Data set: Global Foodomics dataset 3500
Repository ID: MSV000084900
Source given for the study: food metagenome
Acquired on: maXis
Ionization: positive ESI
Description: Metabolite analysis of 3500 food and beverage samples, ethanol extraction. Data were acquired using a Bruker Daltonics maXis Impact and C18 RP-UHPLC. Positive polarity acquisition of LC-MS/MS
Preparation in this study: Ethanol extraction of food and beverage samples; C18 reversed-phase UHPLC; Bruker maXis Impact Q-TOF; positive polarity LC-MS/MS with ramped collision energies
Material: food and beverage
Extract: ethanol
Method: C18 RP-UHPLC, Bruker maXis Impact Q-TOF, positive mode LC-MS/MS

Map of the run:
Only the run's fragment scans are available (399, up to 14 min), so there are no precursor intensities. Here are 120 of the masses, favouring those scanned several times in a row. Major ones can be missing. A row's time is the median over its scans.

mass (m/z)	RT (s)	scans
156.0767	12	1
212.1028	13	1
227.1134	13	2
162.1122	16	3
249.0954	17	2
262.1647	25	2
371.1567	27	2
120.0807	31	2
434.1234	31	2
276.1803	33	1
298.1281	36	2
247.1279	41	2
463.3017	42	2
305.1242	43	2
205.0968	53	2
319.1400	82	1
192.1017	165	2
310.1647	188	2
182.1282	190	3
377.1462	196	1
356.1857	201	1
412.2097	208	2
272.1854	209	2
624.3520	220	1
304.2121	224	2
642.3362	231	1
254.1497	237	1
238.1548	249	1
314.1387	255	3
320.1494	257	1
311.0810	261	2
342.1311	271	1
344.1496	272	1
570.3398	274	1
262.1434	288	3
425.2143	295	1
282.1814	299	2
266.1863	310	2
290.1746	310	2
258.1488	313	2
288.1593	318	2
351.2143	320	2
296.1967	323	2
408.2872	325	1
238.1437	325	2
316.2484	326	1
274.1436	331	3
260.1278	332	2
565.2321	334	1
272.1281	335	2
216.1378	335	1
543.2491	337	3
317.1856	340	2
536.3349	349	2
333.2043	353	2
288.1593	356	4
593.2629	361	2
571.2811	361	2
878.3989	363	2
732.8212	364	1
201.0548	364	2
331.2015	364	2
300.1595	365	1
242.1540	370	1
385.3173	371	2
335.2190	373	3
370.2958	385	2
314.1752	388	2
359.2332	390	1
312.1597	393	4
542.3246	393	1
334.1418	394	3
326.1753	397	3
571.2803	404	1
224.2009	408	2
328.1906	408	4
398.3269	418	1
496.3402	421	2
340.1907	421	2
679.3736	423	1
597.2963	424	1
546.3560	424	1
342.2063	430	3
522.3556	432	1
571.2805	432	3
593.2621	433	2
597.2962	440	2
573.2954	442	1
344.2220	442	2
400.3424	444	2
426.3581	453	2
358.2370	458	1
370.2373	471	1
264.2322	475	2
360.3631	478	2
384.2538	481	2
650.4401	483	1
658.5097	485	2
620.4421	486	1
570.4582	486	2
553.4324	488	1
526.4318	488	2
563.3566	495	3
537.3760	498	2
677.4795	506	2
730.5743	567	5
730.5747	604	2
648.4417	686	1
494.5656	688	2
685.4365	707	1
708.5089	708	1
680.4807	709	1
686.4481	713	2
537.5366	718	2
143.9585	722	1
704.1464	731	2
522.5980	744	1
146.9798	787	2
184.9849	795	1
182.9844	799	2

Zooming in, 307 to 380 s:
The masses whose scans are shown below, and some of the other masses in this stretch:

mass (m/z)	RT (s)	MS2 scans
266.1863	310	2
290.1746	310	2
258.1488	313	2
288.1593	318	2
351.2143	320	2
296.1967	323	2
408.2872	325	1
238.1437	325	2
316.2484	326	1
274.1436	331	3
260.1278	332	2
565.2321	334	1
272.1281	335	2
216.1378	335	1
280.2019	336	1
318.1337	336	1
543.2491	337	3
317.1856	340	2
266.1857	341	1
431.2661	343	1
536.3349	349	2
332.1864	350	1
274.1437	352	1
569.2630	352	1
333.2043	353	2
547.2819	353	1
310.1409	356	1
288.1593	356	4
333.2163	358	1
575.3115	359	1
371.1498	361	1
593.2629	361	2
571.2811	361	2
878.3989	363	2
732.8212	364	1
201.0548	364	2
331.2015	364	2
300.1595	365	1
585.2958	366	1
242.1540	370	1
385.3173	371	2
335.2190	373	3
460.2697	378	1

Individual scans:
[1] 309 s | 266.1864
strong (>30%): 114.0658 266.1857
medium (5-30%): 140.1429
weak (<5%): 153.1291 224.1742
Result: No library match. Formula candidates: C14H24N3O2+ 0.87. The first would be C14H23N3O2 as [M+H]+. If C14H24N3O2+: fragment formulas: 140.1429 C9H18N+, 114.0658 C4H8N3O+.

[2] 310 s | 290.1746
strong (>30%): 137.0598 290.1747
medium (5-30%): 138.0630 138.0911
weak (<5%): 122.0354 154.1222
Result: Composition C17H24NO3+; not identified further. Estimated probability 0.99. Class: Phenols.
Assigned peaks: 137.0598 = C8H9O2+ | 138.0911 = C8H12NO+ | 154.1222 = C9H16NO+ | 290.1747 = C17H24NO3+ (precursor)

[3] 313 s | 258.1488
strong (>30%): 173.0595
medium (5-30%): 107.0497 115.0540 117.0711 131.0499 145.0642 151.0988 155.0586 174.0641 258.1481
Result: Composition C16H20NO2+; not identified further. Estimated probability 1.00.
Assigned peaks: 107.0497 = C7H7O+ | 115.0540 = C9H7+ | 131.0499 = C9H7O+ | 145.0642 = C10H9O+ | 173.0595 = C11H9O2+ (C5H11N lost) | 258.1481 = C16H20NO2+ (precursor)

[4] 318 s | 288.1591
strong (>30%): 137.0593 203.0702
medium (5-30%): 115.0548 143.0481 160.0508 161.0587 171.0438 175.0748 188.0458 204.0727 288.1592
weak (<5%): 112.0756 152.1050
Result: Composition C17H22NO3+; not identified further. Estimated probability 1.00. Class: Phenols.
Assigned peaks: 112.0756 = C6H10NO+ | 115.0548 = C9H7+ | 137.0593 = C8H9O2+ | 143.0481 = C10H7O+ | 161.0587 = C10H9O2+ | 171.0438 = C11H7O2+ | 175.0748 = C11H11O2+ | 203.0702 = C12H11O3+ (C5H11N lost) | 288.1592 = C17H22NO3+ (precursor)

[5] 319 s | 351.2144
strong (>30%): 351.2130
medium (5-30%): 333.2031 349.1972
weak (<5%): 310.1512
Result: Composition C18H32NaO5+; not identified further.

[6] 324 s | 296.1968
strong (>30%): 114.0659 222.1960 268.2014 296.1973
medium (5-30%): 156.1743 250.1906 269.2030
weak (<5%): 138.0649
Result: Tentative composition C15H26N3O3+. Estimated probability 0.70.
Assigned peaks: 114.0659 = C4H8N3O+ | 156.1743 = C10H22N+ | 222.1960 = C13H24N3+ (C2H2O3 lost) | 250.1906 = C14H24N3O+ (CH2O2 lost) | 268.2014 = C14H26N3O2+ (CO lost) | 296.1973 = C15H26N3O3+ (precursor)

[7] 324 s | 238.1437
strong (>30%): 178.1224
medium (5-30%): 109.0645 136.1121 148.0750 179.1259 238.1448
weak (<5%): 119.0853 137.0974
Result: Likely formula C13H19NO3 ([M+H]+, ion C13H20NO3+). Estimated probability 0.86.
Assigned peaks: 109.0645 = C7H9O+ | 119.0853 = C9H11+ | 136.1121 = C9H14N+ | 148.0750 = C9H10NO+ (C4H10O2 lost) | 178.1224 = C11H16NO+ (C2H4O2 lost) | 238.1448 = C13H20NO3+ (precursor)

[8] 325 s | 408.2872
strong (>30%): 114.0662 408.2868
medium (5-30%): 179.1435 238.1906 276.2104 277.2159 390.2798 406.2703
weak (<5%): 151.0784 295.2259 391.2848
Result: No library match. Formula candidates: C22H38N3O4+ 0.14. Fragments with one fitting formula: 114.0662 C4H8N3O+.

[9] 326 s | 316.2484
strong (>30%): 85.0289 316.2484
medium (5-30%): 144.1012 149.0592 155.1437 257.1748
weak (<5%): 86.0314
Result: CAR 10:0, C17H33NO4, [M+H]+; acylcarnitine by its class-specific fragments.
Assigned peaks: 85.0289 = C4H5O2+ | 144.1012 = C7H14NO2+ | 149.0592 = C9H9O2+ | 155.1437 = C10H19O+ | 257.1748 = C14H25O4+ (C3H9N lost) | 316.2484 = C17H34NO4+ (precursor)

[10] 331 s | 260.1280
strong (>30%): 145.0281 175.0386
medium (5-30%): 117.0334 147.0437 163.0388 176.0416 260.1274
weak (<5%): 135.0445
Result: Neutral formula C15H17NO3 ([M+H]+); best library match Ilepcimide, SMILES C1CCCCN1C(=O)C=Cc1ccc2c(c1)OCO2. Compound class: Phenylpropanoids and polyketides / Cinnamic acids and derivatives.
Assigned peaks: 117.0334 = C8H5O+ | 135.0445 = C8H7O2+ | 145.0281 = C9H5O2+ | 147.0437 = C9H7O2+ coumaroyl acylium | 163.0388 = C9H7O3+ caffeoyl acylium | 175.0386 = C10H7O3+ from *C(=O)C=Cc1ccc2c(c1)OCO2 | 260.1274 = C15H18NO3+ (precursor)

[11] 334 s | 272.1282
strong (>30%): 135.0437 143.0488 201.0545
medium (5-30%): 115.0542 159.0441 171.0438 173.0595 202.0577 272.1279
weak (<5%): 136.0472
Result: Putatively Piperyline (C16H17NO3, [M+H]+): O=C(C=CC=Cc1ccc2c(c1)OCO2)N1CCCC1. Belongs to Benzodioxoles.
Assigned peaks: 115.0542 = C9H7+ | 135.0437 = C8H7O2+ | 143.0488 = C10H7O+ | 159.0441 = C10H7O2+ | 171.0438 = C11H7O2+ | 173.0595 = C11H9O2+ from *C=CC=Cc1ccc2c(c1)OCO2 | 201.0545 = C12H9O3+ from *C(=O)C=CC=Cc1ccc2c(c1)OCO2 | 272.1279 = C16H18NO3+ (precursor)

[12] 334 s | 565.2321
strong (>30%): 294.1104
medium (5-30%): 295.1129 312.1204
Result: Appears at about the same time as scan 11, and together they fit one molecule, C16H17NO3, as [M+H]+ there and [2M+Na]+ here. So this ion is probably C32H34N2NaO6+.
Assigned peaks: 294.1104 = C16H17NNaO3+ | 312.1204 = C16H19NNaO4+

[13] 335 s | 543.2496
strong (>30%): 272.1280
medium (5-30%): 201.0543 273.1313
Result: Appears at about the same time as scan 11, and together they fit one molecule, C16H17NO3, as [M+H]+ there and [2M+H]+ here. That would make the ion C32H35N2O6+.
Assigned peaks: 201.0543 = C12H9O3+ | 272.1280 = C16H18NO3+

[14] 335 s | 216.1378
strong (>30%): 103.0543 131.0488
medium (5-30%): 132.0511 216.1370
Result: Composition C14H18NO+; not identified further. Estimated probability 1.00.
Assigned peaks: 103.0543 = C8H7+ | 131.0488 = C9H7O+ (C5H11N lost) | 216.1370 = C14H18NO+ (precursor)

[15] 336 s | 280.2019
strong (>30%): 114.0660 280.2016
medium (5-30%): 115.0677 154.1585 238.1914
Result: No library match. Formula candidates: C15H26N3O2+ 0.85. The first would be C15H25N3O2 as [M+H]+. If C15H26N3O2+: fragment formulas: 238.1914 C13H24N3O+, 154.1585 C10H20N+, 114.0660 C4H8N3O+.

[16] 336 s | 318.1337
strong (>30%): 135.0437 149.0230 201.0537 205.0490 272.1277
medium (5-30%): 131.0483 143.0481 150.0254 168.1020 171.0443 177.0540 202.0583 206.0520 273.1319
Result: Tentatively Piperodione, O=C(CCC(=O)c1ccc2c(c1)OCO2)C(=O)N1CCCCC1 (C17H19NO5, [M+H]+). Estimated probability 0.56.
Chance of each structure for C17H19NO5 [M+H]+: Piperodione, O=C(CCC(=O)c1ccc2c(c1)OCO2)C(=O)N1CCCCC1: 56% | CC(C)C(NC(=O)C=CC=Cc1ccc2c(c1)OCO2)C(=O)O: 3% | other: 41%
Assigned peaks: 131.0483 = C9H7O+ | 135.0437 = C8H7O2+ | 143.0481 = C10H7O+ | 149.0230 = C8H5O3+ | 168.1020 = C9H14NO2+ | 171.0443 = C11H7O2+ | 177.0540 = C10H9O3+ | 201.0537 = C12H9O3+ | 205.0490 = C11H9O4+ | 272.1277 = C16H18NO3+ (CH2O2 lost)

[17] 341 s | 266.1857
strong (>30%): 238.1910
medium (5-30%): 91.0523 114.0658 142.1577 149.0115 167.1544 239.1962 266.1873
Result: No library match. Formula candidates: C14H24N3O2+ 0.13. Neutral losses: CO to 238.1910. Fragments with one fitting formula: 167.1544 C10H19N2+, 114.0658 C4H8N3O+.

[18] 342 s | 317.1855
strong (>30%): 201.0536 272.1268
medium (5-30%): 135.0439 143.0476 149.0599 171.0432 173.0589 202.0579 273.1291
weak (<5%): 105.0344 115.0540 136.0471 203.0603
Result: Likely formula C18H24N2O3 ([M+H]+, ion C18H25N2O3+). Estimated probability 0.99. Class: Benzodioxoles.
Assigned peaks: 105.0344 = C7H5O+ | 115.0540 = C9H7+ | 135.0439 = C8H7O2+ | 149.0599 = C9H9O2+ | 171.0432 = C11H7O2+ | 173.0589 = C11H9O2+ | 201.0536 = C12H9O3+ | 272.1268 = C16H18NO3+ (C2H7N lost)

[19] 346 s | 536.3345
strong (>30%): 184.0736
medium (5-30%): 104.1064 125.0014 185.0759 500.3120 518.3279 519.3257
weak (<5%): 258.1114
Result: Likely formula C26H50NO8P ([M+H]+, ion C26H51NO8P+). Estimated probability 0.80. Class: Glycerophospholipids.
Assigned peaks: 104.1064 = C5H14NO+ | 184.0736 = C5H15NO4P+ | 258.1114 = C15H16NO3+ | 500.3120 = C26H47NO6P+ (2 H2O lost)

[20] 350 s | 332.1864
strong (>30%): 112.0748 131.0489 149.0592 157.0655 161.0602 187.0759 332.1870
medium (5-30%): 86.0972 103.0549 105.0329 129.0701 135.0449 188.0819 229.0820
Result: Composition C19H26NO4+; not identified further. Estimated probability 0.99. Class: Benzodioxoles.
Assigned peaks: 86.0972 = C5H12N+ | 103.0549 = C8H7+ | 105.0329 = C7H5O+ | 112.0748 = C6H10NO+ | 129.0701 = C10H9+ | 131.0489 = C9H7O+ | 135.0449 = C8H7O2+ | 149.0592 = C9H9O2+ | 157.0655 = C11H9O+ | 161.0602 = C10H9O2+ | 187.0759 = C12H11O2+ | 332.1870 = C19H26NO4+ (precursor)

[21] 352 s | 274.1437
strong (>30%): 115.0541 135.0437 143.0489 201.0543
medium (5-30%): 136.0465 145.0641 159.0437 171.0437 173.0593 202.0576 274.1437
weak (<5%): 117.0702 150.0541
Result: [M+H]+, C16H19NO3, CC(C)CNC(=O)C=CC=Cc1ccc2c(c1)OCO2, Piperlonguminine [level 2]. (Organoheterocyclic compounds / Benzodioxoles).
Assigned peaks: 115.0541 = C9H7+ | 117.0702 = C9H9+ | 135.0437 = C8H7O2+ | 143.0489 = C10H7O+ | 145.0641 = C10H9O+ | 150.0541 = C8H8NO2+ | 159.0437 = C10H7O2+ | 171.0437 = C11H7O2+ | 173.0593 = C11H9O2+ from *C=CC=Cc1ccc2c(c1)OCO2 | 201.0543 = C12H9O3+ from *C(=O)C=CC=Cc1ccc2c(c1)OCO2 | 274.1437 = C16H20NO3+ (precursor)

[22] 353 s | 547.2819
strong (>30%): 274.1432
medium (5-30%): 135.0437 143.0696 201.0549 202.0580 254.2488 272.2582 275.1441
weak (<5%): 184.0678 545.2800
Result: Elutes with scan 21, and the two masses fit one molecule, C16H19NO3, as [M+H]+ there and [2M+H]+ here. The ion is then C32H39N2O6+.
Assigned peaks: 135.0437 = C8H7O2+ | 143.0696 = C7H11O3+ | 201.0549 = C12H9O3+ | 274.1432 = C16H20NO3+

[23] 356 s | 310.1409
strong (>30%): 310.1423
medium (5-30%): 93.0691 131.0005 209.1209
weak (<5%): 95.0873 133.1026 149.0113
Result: Tentative composition C17H21NNaO3+. This scan alone may not settle the call. Estimated probability 0.70.
Assigned peaks: 93.0691 = C7H9+ | 209.1209 = C15H15N+• | 310.1423 = C17H21NNaO3+ (precursor)

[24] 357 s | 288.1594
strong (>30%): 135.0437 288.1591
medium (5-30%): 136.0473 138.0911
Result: [M+H]+, C17H21NO3, O=C(C=CCCc1ccc2c(c1)OCO2)N1CCCCC1, Piperanine [level 2].
Assigned peaks: 135.0437 = C8H7O2+ methylenedioxybenzyl or methoxybenzoyl | 138.0911 = C8H12NO+ from *C=CC(=O)N1CCCCC1 | 288.1591 = C17H22NO3+ (precursor)

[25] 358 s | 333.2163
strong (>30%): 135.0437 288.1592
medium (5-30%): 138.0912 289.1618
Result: Tentative composition C19H29N2O3+. Estimated probability 0.73.
Assigned peaks: 135.0437 = C8H7O2+ | 138.0912 = C8H12NO+ | 288.1592 = C17H22NO3+ (C2H7N lost)

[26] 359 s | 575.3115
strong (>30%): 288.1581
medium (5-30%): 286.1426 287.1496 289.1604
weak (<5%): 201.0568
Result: Appears at about the same time as scan 24, and together they fit one molecule, C17H21NO3, as [M+H]+ there and [2M+H]+ here. That would make the ion C34H43N2O6+.
Assigned peaks: 286.1426 = C17H20NO3+ | 287.1496 = C14H23O6+ | 288.1581 = C17H22NO3+

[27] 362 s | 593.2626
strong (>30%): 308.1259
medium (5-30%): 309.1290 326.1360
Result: Composition C34H38N2NaO6+; not identified further. Estimated probability 0.96.
Assigned peaks: 308.1259 = C17H19NNaO3+ | 326.1360 = C17H21NNaO4+

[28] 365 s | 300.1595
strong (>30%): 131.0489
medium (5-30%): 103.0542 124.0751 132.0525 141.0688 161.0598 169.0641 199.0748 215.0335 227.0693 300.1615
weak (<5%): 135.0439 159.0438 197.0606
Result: Likely formula C18H21NO3 ([M+H]+, ion C18H22NO3+). Estimated probability 0.99. Class: Benzodioxoles.
Assigned peaks: 103.0542 = C8H7+ | 124.0751 = C7H10NO+ | 131.0489 = C9H7O+ | 135.0439 = C8H7O2+ | 141.0688 = C11H9+ | 159.0438 = C10H7O2+ | 161.0598 = C10H9O2+ | 169.0641 = C12H9O+ | 197.0606 = C13H9O2+ | 199.0748 = C13H11O2+ | 227.0693 = C14H11O3+ (C4H11N lost) | 300.1615 = C18H22NO3+ (precursor)

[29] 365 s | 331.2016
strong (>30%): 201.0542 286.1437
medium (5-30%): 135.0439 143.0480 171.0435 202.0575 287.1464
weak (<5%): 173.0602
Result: Likely formula C19H26N2O3 ([M+H]+, ion C19H27N2O3+). Estimated probability 0.99. Class: Benzodioxoles.
Assigned peaks: 135.0439 = C8H7O2+ | 171.0435 = C11H7O2+ | 173.0602 = C11H9O2+ | 201.0542 = C12H9O3+ | 286.1437 = C17H20NO3+ (C2H7N lost)

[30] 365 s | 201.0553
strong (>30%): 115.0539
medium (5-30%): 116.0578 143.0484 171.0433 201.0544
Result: Composition C12H9O3+; not identified further. Estimated probability 1.00. Class: Benzodioxoles.
Assigned peaks: 115.0539 = C9H7+ (C3H2O3 lost) | 143.0484 = C10H7O+ (C2H2O2 lost) | 171.0433 = C11H7O2+ (CH2O lost) | 201.0544 = C12H9O3+ (precursor)

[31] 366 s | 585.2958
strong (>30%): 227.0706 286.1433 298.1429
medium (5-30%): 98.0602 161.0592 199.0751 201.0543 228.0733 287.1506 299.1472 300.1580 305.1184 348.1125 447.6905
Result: Likely formula C35H40N2O6 ([M+H]+, ion C35H41N2O6+). Estimated probability 0.92. Class: Benzodioxoles.
Chance of each structure for C35H40N2O6 [M+H]+: O=C(C=CC1C(CCc2ccc3c(c2)OCO3)C(C=CC(=O)N2CCCC2)C1c1ccc2c(c1)OCO2)N1CCCCC1 (in silico): 12% | other: 88%
Assigned peaks: 98.0602 = C5H8NO+ | 161.0592 = C10H9O2+ | 199.0751 = C13H11O2+ | 201.0543 = C12H9O3+ | 227.0706 = C14H11O3+ | 286.1433 = C17H20NO3+ | 298.1429 = C18H20NO3+ | 300.1580 = C18H22NO3+ | 305.1184 = C20H17O3+

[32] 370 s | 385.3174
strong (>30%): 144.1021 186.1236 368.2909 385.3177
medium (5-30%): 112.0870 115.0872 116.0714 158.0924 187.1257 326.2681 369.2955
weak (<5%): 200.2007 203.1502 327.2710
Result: [M+H]+ of C20H40N4O3; probably Ethyl lauroyl arginate, CCCCCCCCCCCC(=O)NC(CCCN=C(N)N)C(=O)OCC or a near isomer. Estimated probability 0.79.
Assigned peaks: 112.0870 = C5H10N3+ | 115.0872 = C5H11N2O+ | 116.0714 = C5H10NO2+ | 144.1021 = C7H14NO2+ | 158.0924 = C6H12N3O2+ | 186.1236 = C8H16N3O2+ | 200.2007 = C12H26NO+ | 203.1502 = C8H19N4O2+ | 326.2681 = C19H36NO3+ (CH5N3 lost) | 368.2909 = C20H38N3O3+ (NH3 lost) | 385.3177 = C20H41N4O3+ (precursor)

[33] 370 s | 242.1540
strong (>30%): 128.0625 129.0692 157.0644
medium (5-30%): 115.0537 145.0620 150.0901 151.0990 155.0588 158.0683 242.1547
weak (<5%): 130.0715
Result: Composition C16H20NO+; not identified further. Estimated probability 1.00. Class: Piperidines.
Assigned peaks: 115.0537 = C9H7+ | 128.0625 = C10H8+• | 129.0692 = C10H9+ | 151.0990 = C9H13NO+• | 157.0644 = C11H9O+ (C5H11N lost) | 242.1547 = C16H20NO+ (precursor)

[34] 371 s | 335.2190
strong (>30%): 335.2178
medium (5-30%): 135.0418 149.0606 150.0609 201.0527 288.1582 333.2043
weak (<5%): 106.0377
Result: Likely formula C18H32O4 ([M+Na]+, ion C18H32NaO4+).

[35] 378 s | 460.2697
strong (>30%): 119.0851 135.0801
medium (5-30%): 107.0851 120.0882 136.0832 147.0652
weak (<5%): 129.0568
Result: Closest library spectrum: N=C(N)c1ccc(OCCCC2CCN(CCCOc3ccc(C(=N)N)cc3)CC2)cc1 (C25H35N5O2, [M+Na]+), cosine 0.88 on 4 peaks; too weak to name it. No formula scored well. Fragments with one fitting formula: 119.0851 C9H11+, 107.0851 C8H11+.

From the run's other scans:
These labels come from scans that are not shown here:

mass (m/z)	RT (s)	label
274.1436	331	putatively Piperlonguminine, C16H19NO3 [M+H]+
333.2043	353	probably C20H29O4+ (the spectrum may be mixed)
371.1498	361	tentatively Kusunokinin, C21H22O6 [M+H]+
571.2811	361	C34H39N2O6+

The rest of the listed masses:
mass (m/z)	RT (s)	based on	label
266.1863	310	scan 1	no label
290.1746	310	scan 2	C17H24NO3+
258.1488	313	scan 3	C16H20NO2+
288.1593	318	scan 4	C17H22NO3+
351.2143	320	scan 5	probably C18H32NaO5+
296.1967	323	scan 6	tentatively C15H26N3O3+
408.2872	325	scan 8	no label
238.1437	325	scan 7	probably C13H19NO3 [M+H]+
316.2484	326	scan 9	CAR 10:0, C17H33NO4 [M+H]+
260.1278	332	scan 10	putatively Ilepcimide, C15H17NO3 [M+H]+
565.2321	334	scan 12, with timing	probably [2M+Na]+ of the molecule that gives 272.1281 (putatively Piperyline)
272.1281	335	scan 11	putatively Piperyline, C16H17NO3 [M+H]+
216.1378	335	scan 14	C14H18NO+
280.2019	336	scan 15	no label
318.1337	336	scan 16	tentatively Piperodione, C17H19NO5 [M+H]+
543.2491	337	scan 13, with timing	probably [2M+H]+ of the molecule that gives 272.1281 (putatively Piperyline)
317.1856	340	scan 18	probably C18H24N2O3 [M+H]+
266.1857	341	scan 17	no label
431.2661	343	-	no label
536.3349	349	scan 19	probably C26H50NO8P [M+H]+
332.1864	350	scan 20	C19H26NO4+
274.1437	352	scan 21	putatively Piperlonguminine, C16H19NO3 [M+H]+
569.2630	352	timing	probably [2M+Na]+ of the molecule that gives 274.1437 (putatively Piperlonguminine)
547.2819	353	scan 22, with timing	probably [2M+H]+ of the molecule that gives 274.1437 (putatively Piperlonguminine)
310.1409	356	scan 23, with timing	probably [M+Na]+ of the molecule that gives 288.1593 (putatively Piperanine)
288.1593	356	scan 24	putatively Piperanine, C17H21NO3 [M+H]+
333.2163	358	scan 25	tentatively C19H29N2O3+
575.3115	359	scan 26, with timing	probably [2M+H]+ of the molecule that gives 288.1593 (putatively Piperanine)
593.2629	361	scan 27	C34H38N2NaO6+
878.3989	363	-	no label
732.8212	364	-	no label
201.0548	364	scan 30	C12H9O3+
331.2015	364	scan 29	probably C19H26N2O3 [M+H]+
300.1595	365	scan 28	probably C18H21NO3 [M+H]+
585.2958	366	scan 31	probably C35H40N2O6 [M+H]+
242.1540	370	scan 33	C16H20NO+
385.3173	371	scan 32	likely Ethyl lauroyl arginate or an isomer, C20H40N4O3 [M+H]+
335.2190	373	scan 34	probably C18H32O4 [M+Na]+
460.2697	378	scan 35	no label

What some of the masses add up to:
- At 335 s, 3 masses probably come from one molecule, putatively Piperyline (C16H17NO3): 272.1281 [M+H]+, 543.2491 [2M+H]+ and 565.2321 [2M+Na]+.
- At 352 s, 3 masses probably come from one molecule, putatively Piperlonguminine (C16H19NO3): 274.1437 [M+H]+, 547.2819 [2M+H]+ and 569.2630 [2M+Na]+.
- At 356 s, 3 masses probably come from one molecule, putatively Piperanine (C17H21NO3): 288.1593 [M+H]+, 310.1409 [M+Na]+ and 575.3115 [2M+H]+.